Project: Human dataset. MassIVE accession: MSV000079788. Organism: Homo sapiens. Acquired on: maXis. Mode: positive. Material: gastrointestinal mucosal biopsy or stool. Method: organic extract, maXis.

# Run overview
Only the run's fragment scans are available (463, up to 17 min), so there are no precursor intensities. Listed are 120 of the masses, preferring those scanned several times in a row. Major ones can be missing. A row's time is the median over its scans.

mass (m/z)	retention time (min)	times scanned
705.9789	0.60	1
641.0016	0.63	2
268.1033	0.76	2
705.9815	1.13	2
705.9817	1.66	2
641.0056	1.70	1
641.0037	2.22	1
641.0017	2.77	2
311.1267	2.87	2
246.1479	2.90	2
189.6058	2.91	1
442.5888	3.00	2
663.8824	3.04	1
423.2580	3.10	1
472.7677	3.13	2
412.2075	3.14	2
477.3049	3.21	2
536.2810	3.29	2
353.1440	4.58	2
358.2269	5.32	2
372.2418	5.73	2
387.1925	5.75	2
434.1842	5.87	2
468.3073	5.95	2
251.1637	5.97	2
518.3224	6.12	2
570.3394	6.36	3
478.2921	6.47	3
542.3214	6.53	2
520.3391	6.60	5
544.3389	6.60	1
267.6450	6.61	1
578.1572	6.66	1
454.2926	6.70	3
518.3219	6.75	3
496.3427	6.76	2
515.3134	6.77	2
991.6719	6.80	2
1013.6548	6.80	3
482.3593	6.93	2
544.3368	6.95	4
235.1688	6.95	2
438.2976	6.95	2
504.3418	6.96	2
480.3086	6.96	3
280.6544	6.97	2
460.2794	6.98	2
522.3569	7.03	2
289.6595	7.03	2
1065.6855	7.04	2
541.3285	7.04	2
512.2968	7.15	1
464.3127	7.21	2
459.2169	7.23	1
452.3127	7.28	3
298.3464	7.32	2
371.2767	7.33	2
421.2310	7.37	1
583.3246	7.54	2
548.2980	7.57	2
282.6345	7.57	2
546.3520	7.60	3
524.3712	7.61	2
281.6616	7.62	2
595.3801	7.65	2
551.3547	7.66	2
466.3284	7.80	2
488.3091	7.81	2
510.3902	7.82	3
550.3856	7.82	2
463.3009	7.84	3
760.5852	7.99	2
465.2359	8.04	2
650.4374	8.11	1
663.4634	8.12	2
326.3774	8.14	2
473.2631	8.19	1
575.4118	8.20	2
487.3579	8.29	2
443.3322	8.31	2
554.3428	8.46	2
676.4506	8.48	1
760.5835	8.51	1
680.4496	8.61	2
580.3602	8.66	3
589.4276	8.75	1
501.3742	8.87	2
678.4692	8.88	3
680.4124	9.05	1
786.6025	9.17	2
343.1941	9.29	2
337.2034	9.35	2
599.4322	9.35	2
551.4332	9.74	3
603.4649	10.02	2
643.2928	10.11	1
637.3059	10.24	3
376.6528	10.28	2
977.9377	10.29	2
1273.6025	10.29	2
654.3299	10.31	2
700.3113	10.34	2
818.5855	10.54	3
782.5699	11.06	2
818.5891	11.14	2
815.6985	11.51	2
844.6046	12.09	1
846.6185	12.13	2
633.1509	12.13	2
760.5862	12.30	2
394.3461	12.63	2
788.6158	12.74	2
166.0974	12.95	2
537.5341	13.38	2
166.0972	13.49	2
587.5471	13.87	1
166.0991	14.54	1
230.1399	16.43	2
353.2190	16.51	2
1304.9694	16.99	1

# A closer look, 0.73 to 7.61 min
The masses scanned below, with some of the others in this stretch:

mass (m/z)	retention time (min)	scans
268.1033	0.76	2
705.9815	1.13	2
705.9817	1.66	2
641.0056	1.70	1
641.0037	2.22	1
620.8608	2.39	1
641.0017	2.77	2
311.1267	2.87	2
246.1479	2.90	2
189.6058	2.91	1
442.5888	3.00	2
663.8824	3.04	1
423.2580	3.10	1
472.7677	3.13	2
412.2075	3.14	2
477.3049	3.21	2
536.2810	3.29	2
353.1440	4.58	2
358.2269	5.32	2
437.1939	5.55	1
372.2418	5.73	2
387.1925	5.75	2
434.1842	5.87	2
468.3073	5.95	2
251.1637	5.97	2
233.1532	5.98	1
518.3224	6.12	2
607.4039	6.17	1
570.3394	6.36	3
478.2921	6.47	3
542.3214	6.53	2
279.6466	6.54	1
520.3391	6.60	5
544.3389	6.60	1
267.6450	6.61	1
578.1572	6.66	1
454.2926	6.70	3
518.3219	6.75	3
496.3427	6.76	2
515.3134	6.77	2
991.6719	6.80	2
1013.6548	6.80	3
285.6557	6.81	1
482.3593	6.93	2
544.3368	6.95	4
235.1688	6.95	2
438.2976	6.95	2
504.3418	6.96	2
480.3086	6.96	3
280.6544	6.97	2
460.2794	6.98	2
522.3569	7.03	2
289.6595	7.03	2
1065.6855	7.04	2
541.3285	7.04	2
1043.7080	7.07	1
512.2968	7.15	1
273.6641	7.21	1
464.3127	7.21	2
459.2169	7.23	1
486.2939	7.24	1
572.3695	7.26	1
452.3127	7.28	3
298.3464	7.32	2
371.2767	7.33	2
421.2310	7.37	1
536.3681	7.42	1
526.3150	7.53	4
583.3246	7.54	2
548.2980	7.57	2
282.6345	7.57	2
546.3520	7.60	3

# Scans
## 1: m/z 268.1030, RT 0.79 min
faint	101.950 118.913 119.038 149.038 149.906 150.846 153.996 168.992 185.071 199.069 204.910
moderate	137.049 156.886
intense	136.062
Tentatively Adenosine, Nc1ncnc2c1ncn2C1OC(CO)C(O)C1O or a related isomer (C10H13N5O4, [M+H]+). Likely class: Purine nucleosides.
Annotated peaks: m/z 136.062 C5H6N5+ (loss of C5H8O4)
Candidates for C10H13N5O4 [M+H]+, with the chance of each: 0.26 Adenosine, Nc1ncnc2c1ncn2C1OC(CO)C(O)C1O; 0.74 something else

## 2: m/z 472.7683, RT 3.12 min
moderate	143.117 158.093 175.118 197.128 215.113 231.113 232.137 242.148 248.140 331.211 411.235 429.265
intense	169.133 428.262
No formula scored well. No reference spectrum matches.

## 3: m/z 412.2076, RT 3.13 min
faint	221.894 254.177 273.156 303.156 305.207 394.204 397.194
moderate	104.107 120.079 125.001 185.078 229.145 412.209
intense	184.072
Ion formula probably C17H35NO8P+.
Annotated peaks: m/z 104.107 C5H14NO+; m/z 120.079 C8H10N+; m/z 125.001 C2H6O4P+; m/z 303.156 C11H28O7P+ (loss of C6H7NO); m/z 412.209 C17H35NO8P+ (precursor)
Candidates for C17H34NO8P [M+H]+, with the chance of each: 0.11 CCCCCC(=O)OC(COC(=O)CC)COP(=O)([O-])OCC[N+](C)(C)C; 0.04 CCCCC(=O)OC(COC(=O)CCC)COP(=O)([O-])OCC[N+](C)(C)C (in silico); 0.85 something else

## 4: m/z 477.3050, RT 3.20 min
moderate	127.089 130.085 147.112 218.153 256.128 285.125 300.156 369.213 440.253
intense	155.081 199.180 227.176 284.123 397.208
Tentative formulas, best first: C25H41N4O5+ 0.26. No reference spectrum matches.

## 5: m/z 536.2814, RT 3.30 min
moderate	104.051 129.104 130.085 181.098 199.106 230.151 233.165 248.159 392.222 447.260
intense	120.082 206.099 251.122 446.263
Low-mass fragments fit 120.082 C8H10N+. Often a marker: 120.082 (phenylalanine immonium); isomers are possible. No formula scored well. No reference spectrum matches.

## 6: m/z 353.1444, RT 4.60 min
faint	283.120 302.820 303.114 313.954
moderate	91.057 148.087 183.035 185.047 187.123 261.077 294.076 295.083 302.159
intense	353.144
Ion formula C25H22P+; adduct and structure open. A better scan would help confirm this. Some main peaks are unassigned, so the spectrum may be mixed.

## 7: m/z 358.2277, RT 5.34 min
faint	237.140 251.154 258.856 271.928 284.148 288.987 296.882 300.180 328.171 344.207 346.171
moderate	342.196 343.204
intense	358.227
Ion formula probably C24H28N3+.
Annotated peaks: m/z 237.140 C16H17N2+ (loss of C8H11N); m/z 251.154 C17H19N2+ (loss of C7H9N); m/z 342.196 C23H24N3+ (loss of CH4); m/z 358.227 C24H28N3+ (precursor)

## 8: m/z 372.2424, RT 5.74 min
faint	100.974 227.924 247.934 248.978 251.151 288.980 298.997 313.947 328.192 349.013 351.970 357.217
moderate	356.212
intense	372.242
Ion formula probably C25H30N3+. A better scan would help confirm this.
Annotated peaks: m/z 356.212 C24H26N3+ (loss of CH4); m/z 372.242 C25H30N3+ (precursor)

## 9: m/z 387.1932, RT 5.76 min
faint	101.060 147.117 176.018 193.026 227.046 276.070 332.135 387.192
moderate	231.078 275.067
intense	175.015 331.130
Ion formula probably C19H32O6P+.
Annotated peaks: m/z 175.015 C6H8O4P+; m/z 227.046 C10H12O4P+ (loss of C9H20O2); m/z 231.078 C10H16O4P+ (loss of C9H16O2); m/z 275.067 C11H16O6P+ (loss of C8H16); m/z 331.130 C15H24O6P+ (loss of C4H8); m/z 387.192 C19H32O6P+ (precursor)
Candidates for C19H31O6P [M+H]+, with the chance of each: 0.18 CC(C)(C)c1ccc(OP2(=O)OCC(CO)(CO)CO2)c(C(C)(C)C)c1 (in silico); 0.82 something else

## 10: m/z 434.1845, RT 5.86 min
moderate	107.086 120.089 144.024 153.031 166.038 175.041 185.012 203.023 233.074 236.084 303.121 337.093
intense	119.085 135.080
Low-mass fragments fit 119.085 C9H11+, 107.086 C8H11+. No formula scored well. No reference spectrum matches.

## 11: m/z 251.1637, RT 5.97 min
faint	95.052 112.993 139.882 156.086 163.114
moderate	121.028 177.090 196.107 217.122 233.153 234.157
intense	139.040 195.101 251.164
C15H23O3+; most likely C15H22O3 as [M+H]+. No structure assigned. A better scan would help confirm this.
Annotated peaks: m/z 121.028 C7H5O2+ (loss of C8H18O); m/z 139.040 C7H7O3+ (loss of C8H16); m/z 177.090 C11H13O2+ (loss of C4H10O); m/z 195.101 C11H15O3+ (loss of C4H8); m/z 217.122 C14H17O2+; m/z 233.153 C15H21O2+ (loss of H2O); m/z 251.164 C15H23O3+ (precursor)
Candidates for C15H22O3 [M+H]+, with the chance of each: 0.10 Octylparaben, CCCCCCCCOC(=O)c1ccc(O)cc1; 0.05 butyl 4-(2-methylpropoxy)benzoate, CCCCOC(=O)c1ccc(OCC(C)C)cc1; 0.04 butyl 4-butoxybenzoate, CCCCOC(=O)c1ccc(OCCCC)cc1; 0.81 something else

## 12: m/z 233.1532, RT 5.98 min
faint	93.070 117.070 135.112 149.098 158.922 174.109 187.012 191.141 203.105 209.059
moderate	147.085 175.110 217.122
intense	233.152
Ion formula C15H21O2+; adduct and structure open.

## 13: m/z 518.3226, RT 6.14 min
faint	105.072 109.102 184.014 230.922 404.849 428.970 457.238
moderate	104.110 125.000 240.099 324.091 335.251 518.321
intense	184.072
A weak lead: LPC 18:3, C26H48NO7P, [M+H]+.
Annotated peaks: m/z 125.000 C2H6O4P+; m/z 184.014 C7H7NO3P+; m/z 240.099 C8H19NO5P+; m/z 518.321 C26H49NO7P+ (precursor)

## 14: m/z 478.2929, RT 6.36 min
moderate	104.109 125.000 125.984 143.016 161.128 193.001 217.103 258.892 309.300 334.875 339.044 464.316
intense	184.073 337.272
Ion formula probably C23H45NO7P+.

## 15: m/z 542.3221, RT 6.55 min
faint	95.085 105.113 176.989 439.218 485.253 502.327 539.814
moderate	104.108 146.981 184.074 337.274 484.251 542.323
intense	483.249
C26H50NNaO7P+; most likely C26H50NO7P as [M+Na]+. No structure assigned. Likely class: Glycerophospholipids.
Annotated peaks: m/z 104.108 C5H14NO+; m/z 146.981 C2H5NaO4P+; m/z 337.274 C21H37O3+; m/z 483.249 C23H41NaO7P+ (loss of C3H9N)

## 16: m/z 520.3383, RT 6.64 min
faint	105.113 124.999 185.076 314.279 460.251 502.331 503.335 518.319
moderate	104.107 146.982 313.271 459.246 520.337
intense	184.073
Appears at about the same time as scan 15, and together they fit one molecule, C26H50NO7P, as [M+Na]+ there and [M+H]+ here. That would make the ion C26H51NO7P+.
Annotated peaks: m/z 104.107 C5H14NO+; m/z 124.999 C2H6O4P+; m/z 313.271 C19H37O3+; m/z 502.331 C26H49NO6P+ (loss of H2O); m/z 520.337 C26H51NO7P+ (precursor)

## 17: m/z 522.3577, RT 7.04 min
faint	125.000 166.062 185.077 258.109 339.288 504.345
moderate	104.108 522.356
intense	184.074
Lipid LPC 18:1 (C26H52NO7P, [M+H]+), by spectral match. Class: lysophosphatidylcholine.
Annotated peaks: m/z 104.108 C5H14NO+; m/z 125.000 C2H6O4P+; m/z 166.062 C5H13NO3P+; m/z 258.109 C8H21NO6P+; m/z 339.288 C21H39O3+ (loss of C5H14NO4P); m/z 504.345 C26H51NO6P+ (loss of H2O); m/z 522.356 C26H53NO7P+ (precursor)

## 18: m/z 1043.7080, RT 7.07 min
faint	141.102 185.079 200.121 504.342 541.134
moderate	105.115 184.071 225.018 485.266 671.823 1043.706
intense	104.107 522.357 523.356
Elutes with scan 17, and the two masses fit one molecule, C26H52NO7P, as [M+H]+ there and [2M+H]+ here. The ion is then C52H105N2O14P2+.

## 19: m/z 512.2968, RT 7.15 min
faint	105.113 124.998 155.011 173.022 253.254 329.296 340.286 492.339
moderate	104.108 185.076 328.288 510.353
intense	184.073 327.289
Probably LPS 17:0, C23H46NO9P, as [M+H]+.
Annotated peaks: m/z 104.108 C5H14NO+; m/z 124.998 C2H6O4P+; m/z 253.254 C17H33O+; m/z 327.289 C20H39O3+ (loss of C3H8NO6P); m/z 340.286 C20H38NO3+ (loss of C3H9O6P)

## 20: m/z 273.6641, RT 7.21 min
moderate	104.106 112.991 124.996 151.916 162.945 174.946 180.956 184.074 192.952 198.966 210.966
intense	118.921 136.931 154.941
Likely inorganic or metal-containing ion.

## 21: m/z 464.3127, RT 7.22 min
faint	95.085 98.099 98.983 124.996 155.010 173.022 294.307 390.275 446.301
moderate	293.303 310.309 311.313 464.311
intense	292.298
C23H46NO6P, [M+H]+: LPE O-18:2 or an isomer (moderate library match). Belongs to ether lysophosphatidylethanolamine.
Annotated peaks: m/z 155.010 C3H8O5P+; m/z 292.298 C20H38N+ (loss of C3H9O6P); m/z 310.309 C20H40NO+ (loss of C3H7O5P); m/z 390.275 C20H41NO4P+ (loss of C3H6O2); m/z 446.301 C23H45NO5P+ (loss of H2O); m/z 464.311 C23H47NO6P+ (precursor)

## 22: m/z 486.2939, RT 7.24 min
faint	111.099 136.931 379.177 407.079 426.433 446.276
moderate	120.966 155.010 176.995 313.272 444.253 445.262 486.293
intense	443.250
Elutes with scan 21, and together they fit one molecule, C23H46NO6P, as [M+H]+ there and [M+Na]+ here. The ion is then C23H46NNaO6P+.
Annotated peaks: m/z 313.272 C19H37O3+ (loss of C4H9NNaO3P); m/z 443.250 C21H41NaO6P+ (loss of C2H5N); m/z 486.293 C23H46NNaO6P+ (precursor)

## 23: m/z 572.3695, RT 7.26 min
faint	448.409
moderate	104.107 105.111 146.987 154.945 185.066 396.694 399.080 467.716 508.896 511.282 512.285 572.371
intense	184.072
Ion formula probably C30H55NO7P+. Likely class: Glycerophospholipids.
Annotated peaks: m/z 104.107 C5H14NO+; m/z 572.371 C30H55NO7P+ (precursor)

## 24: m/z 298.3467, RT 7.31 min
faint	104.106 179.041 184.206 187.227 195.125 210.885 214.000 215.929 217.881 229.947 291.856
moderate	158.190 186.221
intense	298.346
Ion formula C20H44N+; adduct and structure open. Likely class: Organonitrogen compounds.
Annotated peaks: m/z 158.190 C10H24N+ (loss of C10H20); m/z 184.206 C12H26N+ (loss of C8H18); m/z 186.221 C12H28N+ (loss of C8H16); m/z 298.346 C20H44N+ (precursor)

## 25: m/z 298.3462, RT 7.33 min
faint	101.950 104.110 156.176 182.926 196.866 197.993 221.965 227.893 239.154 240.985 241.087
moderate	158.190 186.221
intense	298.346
Ion formula C20H44N+; adduct and structure open.

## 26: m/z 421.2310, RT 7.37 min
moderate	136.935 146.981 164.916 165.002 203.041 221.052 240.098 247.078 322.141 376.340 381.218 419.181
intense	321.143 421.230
[M+Na]+ of C18H39O7P; best candidate, uncertain: Tri(butoxyethyl)phosphate, CCCCOCCOP(=O)(OCCOCCCC)OCCOCCCC.

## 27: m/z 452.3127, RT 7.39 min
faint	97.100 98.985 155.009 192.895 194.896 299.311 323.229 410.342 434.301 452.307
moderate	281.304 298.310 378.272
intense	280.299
Probably LPE O-17:1, C22H46NO6P, as [M+H]+.
Annotated peaks: m/z 98.985 H4O4P+; m/z 155.009 C3H8O5P+; m/z 280.299 C19H38N+ (loss of C3H9O6P); m/z 298.310 C19H40NO+ (loss of C3H7O5P); m/z 434.301 C22H45NO5P+ (loss of H2O); m/z 452.307 C22H47NO6P+ (precursor)

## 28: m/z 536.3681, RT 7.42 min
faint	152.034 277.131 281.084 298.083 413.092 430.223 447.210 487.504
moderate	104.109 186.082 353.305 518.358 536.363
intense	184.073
A weak lead: LPC 19:1, C27H54NO7P, [M+H]+.
Annotated peaks: m/z 152.034 C7H6NO3+; m/z 353.305 C22H41O3+ (loss of C5H14NO4P); m/z 518.358 C27H53NO6P+ (loss of H2O)

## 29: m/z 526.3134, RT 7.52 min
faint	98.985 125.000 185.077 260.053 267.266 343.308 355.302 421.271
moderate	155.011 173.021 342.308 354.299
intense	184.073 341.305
[M+H]+ of LPS 18:0, C24H48NO9P.
Annotated peaks: m/z 98.985 H4O4P+; m/z 173.021 C3H10O6P+; m/z 267.266 C18H35O+; m/z 341.305 C21H41O3+ (loss of C3H8NO6P); m/z 354.299 C21H40NO3+ (loss of C3H9O6P); m/z 421.271 C21H42O6P+ (loss of C3H7NO3)

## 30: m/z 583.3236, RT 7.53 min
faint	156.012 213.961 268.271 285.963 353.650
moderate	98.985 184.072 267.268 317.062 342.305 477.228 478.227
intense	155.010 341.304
A weak lead: LPI 18:0, C27H53O12P, [M+H-H2O]+.
Annotated peaks: m/z 98.985 H4O4P+; m/z 155.010 C3H8O5P+; m/z 267.268 C18H35O+; m/z 317.062 C9H18O10P+; m/z 341.304 C21H41O3+

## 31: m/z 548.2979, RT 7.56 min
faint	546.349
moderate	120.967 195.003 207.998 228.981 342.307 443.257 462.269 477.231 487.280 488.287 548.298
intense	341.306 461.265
Comes out with scan 29, and together they fit one molecule, C24H48NO9P, as [M+H]+ there and [M+Na]+ here. A weak lead: LPS 18:0, C24H48NO9P, [M+Na]+.
Annotated peaks: m/z 120.967 C2H2O4P+; m/z 207.998 C3H8NNaO6P+; m/z 341.306 C21H41O3+; m/z 487.280 C23H45NaO7P+ (loss of CH3NO2); m/z 548.298 C24H48NNaO9P+ (precursor)

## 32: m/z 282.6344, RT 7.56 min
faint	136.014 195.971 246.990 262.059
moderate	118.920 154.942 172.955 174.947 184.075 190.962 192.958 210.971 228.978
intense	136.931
Likely inorganic or metal-containing ion.

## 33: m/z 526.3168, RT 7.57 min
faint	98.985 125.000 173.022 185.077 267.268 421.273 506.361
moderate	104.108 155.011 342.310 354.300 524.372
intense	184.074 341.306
[M+H]+ of LPS 18:0, C24H48NO9P.
Annotated peaks: m/z 98.985 H4O4P+; m/z 104.108 C5H14NO+; m/z 125.000 C2H6O4P+; m/z 267.268 C18H35O+; m/z 341.306 C21H41O3+ (loss of C3H8NO6P); m/z 354.300 C21H40NO3+ (loss of C3H9O6P); m/z 421.273 C21H42O6P+ (loss of C3H7NO3)

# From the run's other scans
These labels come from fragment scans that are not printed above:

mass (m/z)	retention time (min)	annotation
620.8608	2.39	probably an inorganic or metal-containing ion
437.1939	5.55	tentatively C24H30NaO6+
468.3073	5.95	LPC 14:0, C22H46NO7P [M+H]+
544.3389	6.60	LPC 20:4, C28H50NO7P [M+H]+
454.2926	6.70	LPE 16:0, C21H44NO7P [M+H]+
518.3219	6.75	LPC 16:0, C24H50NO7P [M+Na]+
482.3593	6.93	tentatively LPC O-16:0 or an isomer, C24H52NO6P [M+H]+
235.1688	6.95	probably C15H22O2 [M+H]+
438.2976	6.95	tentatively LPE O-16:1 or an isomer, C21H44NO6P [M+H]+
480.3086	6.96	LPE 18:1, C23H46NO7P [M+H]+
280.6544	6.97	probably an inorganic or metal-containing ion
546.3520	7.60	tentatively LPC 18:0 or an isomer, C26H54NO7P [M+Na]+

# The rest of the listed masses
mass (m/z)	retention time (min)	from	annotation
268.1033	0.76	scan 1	tentatively Adenosine or an isomer, C10H13N5O4 [M+H]+
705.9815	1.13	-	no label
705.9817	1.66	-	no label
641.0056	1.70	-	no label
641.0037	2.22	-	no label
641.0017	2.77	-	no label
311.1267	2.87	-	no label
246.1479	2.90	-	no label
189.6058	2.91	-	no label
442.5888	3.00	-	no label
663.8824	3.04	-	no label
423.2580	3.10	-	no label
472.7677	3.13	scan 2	no label
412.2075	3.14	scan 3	tentatively C17H35NO8P+
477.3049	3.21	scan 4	no label
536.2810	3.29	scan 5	no label
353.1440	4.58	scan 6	probably C25H22P+ (the spectrum may be mixed)
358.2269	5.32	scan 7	tentatively C24H28N3+
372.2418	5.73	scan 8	tentatively C25H30N3+
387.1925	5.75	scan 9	tentatively C19H32O6P+
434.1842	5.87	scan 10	no label
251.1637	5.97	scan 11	probably C15H22O3 [M+H]+
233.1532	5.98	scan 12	probably C15H21O2+
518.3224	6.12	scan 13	tentatively LPC 18:3, C26H48NO7P [M+H]+
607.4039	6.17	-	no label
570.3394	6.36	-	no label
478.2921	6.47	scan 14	tentatively C23H45NO7P+
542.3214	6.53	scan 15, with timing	probably [M+Na]+ of the molecule that gives 520.3391 (C26H50NO7P)
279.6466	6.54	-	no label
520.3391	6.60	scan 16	probably C26H50NO7P [M+H]+
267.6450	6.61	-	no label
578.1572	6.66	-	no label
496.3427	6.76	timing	probably [M+H]+ of the molecule that gives 518.3219 (LPC 16:0)
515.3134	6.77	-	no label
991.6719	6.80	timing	probably [2M+H]+ of the molecule that gives 518.3219 (LPC 16:0)
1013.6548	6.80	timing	probably [2M+Na]+ of the molecule that gives 518.3219 (LPC 16:0)
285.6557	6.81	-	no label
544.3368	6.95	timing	probably [M+Na]+ of the molecule that gives 522.3569 (putatively LPC 18:1)
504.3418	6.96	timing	probably [M+Na]+ of the molecule that gives 482.3593 (tentatively LPC O-16:0 or an isomer)
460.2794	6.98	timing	probably [M+Na]+ of the molecule that gives 438.2976 (tentatively LPE O-16:1 or an isomer)
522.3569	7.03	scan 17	putatively LPC 18:1, C26H52NO7P [M+H]+
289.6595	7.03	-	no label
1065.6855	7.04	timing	probably [2M+Na]+ of the molecule that gives 522.3569 (putatively LPC 18:1)
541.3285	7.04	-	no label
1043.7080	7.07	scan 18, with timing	probably [2M+H]+ of the molecule that gives 522.3569 (putatively LPC 18:1)
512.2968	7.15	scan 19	likely LPS 17:0, C23H46NO9P [M+H]+
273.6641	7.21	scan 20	probably an inorganic or metal-containing ion
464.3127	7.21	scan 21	tentatively LPE O-18:2 or an isomer, C23H46NO6P [M+H]+
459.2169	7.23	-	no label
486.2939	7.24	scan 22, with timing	probably [M+Na]+ of the molecule that gives 464.3127 (tentatively LPE O-18:2 or an isomer)
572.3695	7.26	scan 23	tentatively C30H55NO7P+
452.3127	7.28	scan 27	likely LPE O-17:1, C22H46NO6P [M+H]+
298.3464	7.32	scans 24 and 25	C20H44N+
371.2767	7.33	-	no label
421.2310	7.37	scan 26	tentatively Tri(butoxyethyl)phosphate, C18H39O7P [M+Na]+, usually a lab contaminant
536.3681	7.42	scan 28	tentatively LPC 19:1, C27H54NO7P [M+H]+
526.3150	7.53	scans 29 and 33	LPS 18:0, C24H48NO9P [M+H]+
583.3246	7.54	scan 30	tentatively LPI 18:0, C27H53O12P [M+H-H2O]+
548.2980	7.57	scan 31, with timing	probably [M+Na]+ of the molecule that gives 526.3150 (LPS 18:0)
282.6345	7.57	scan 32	probably an inorganic or metal-containing ion

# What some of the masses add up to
- At 6.60 min, 2 masses probably come from one molecule, C26H50NO7P: 520.3391 [M+H]+ and 542.3214 [M+Na]+.
- At 6.75 min, 4 masses probably come from one molecule, LPC 16:0 (C24H50NO7P): 518.3219 [M+Na]+, 496.3427 [M+H]+, 991.6719 [2M+H]+ and 1013.6548 [2M+Na]+.
- At 6.93 min, 2 masses probably come from one molecule, tentatively LPC O-16:0 or an isomer (C24H52NO6P): 482.3593 [M+H]+ and 504.3418 [M+Na]+.
- At 6.95 min, 2 masses probably come from one molecule, tentatively LPE O-16:1 or an isomer (C21H44NO6P): 438.2976 [M+H]+ and 460.2794 [M+Na]+.
- At 7.03 min, 4 masses probably come from one molecule, putatively LPC 18:1 (C26H52NO7P): 522.3569 [M+H]+, 544.3368 [M+Na]+, 1043.7080 [2M+H]+ and 1065.6855 [2M+Na]+.
- At 7.21 min, 2 masses probably come from one molecule, tentatively LPE O-18:2 or an isomer (C23H46NO6P): 464.3127 [M+H]+ and 486.2939 [M+Na]+.
- At 7.53 min, 2 masses probably come from one molecule, LPS 18:0 (C24H48NO9P): 526.3150 [M+H]+ and 548.2980 [M+Na]+.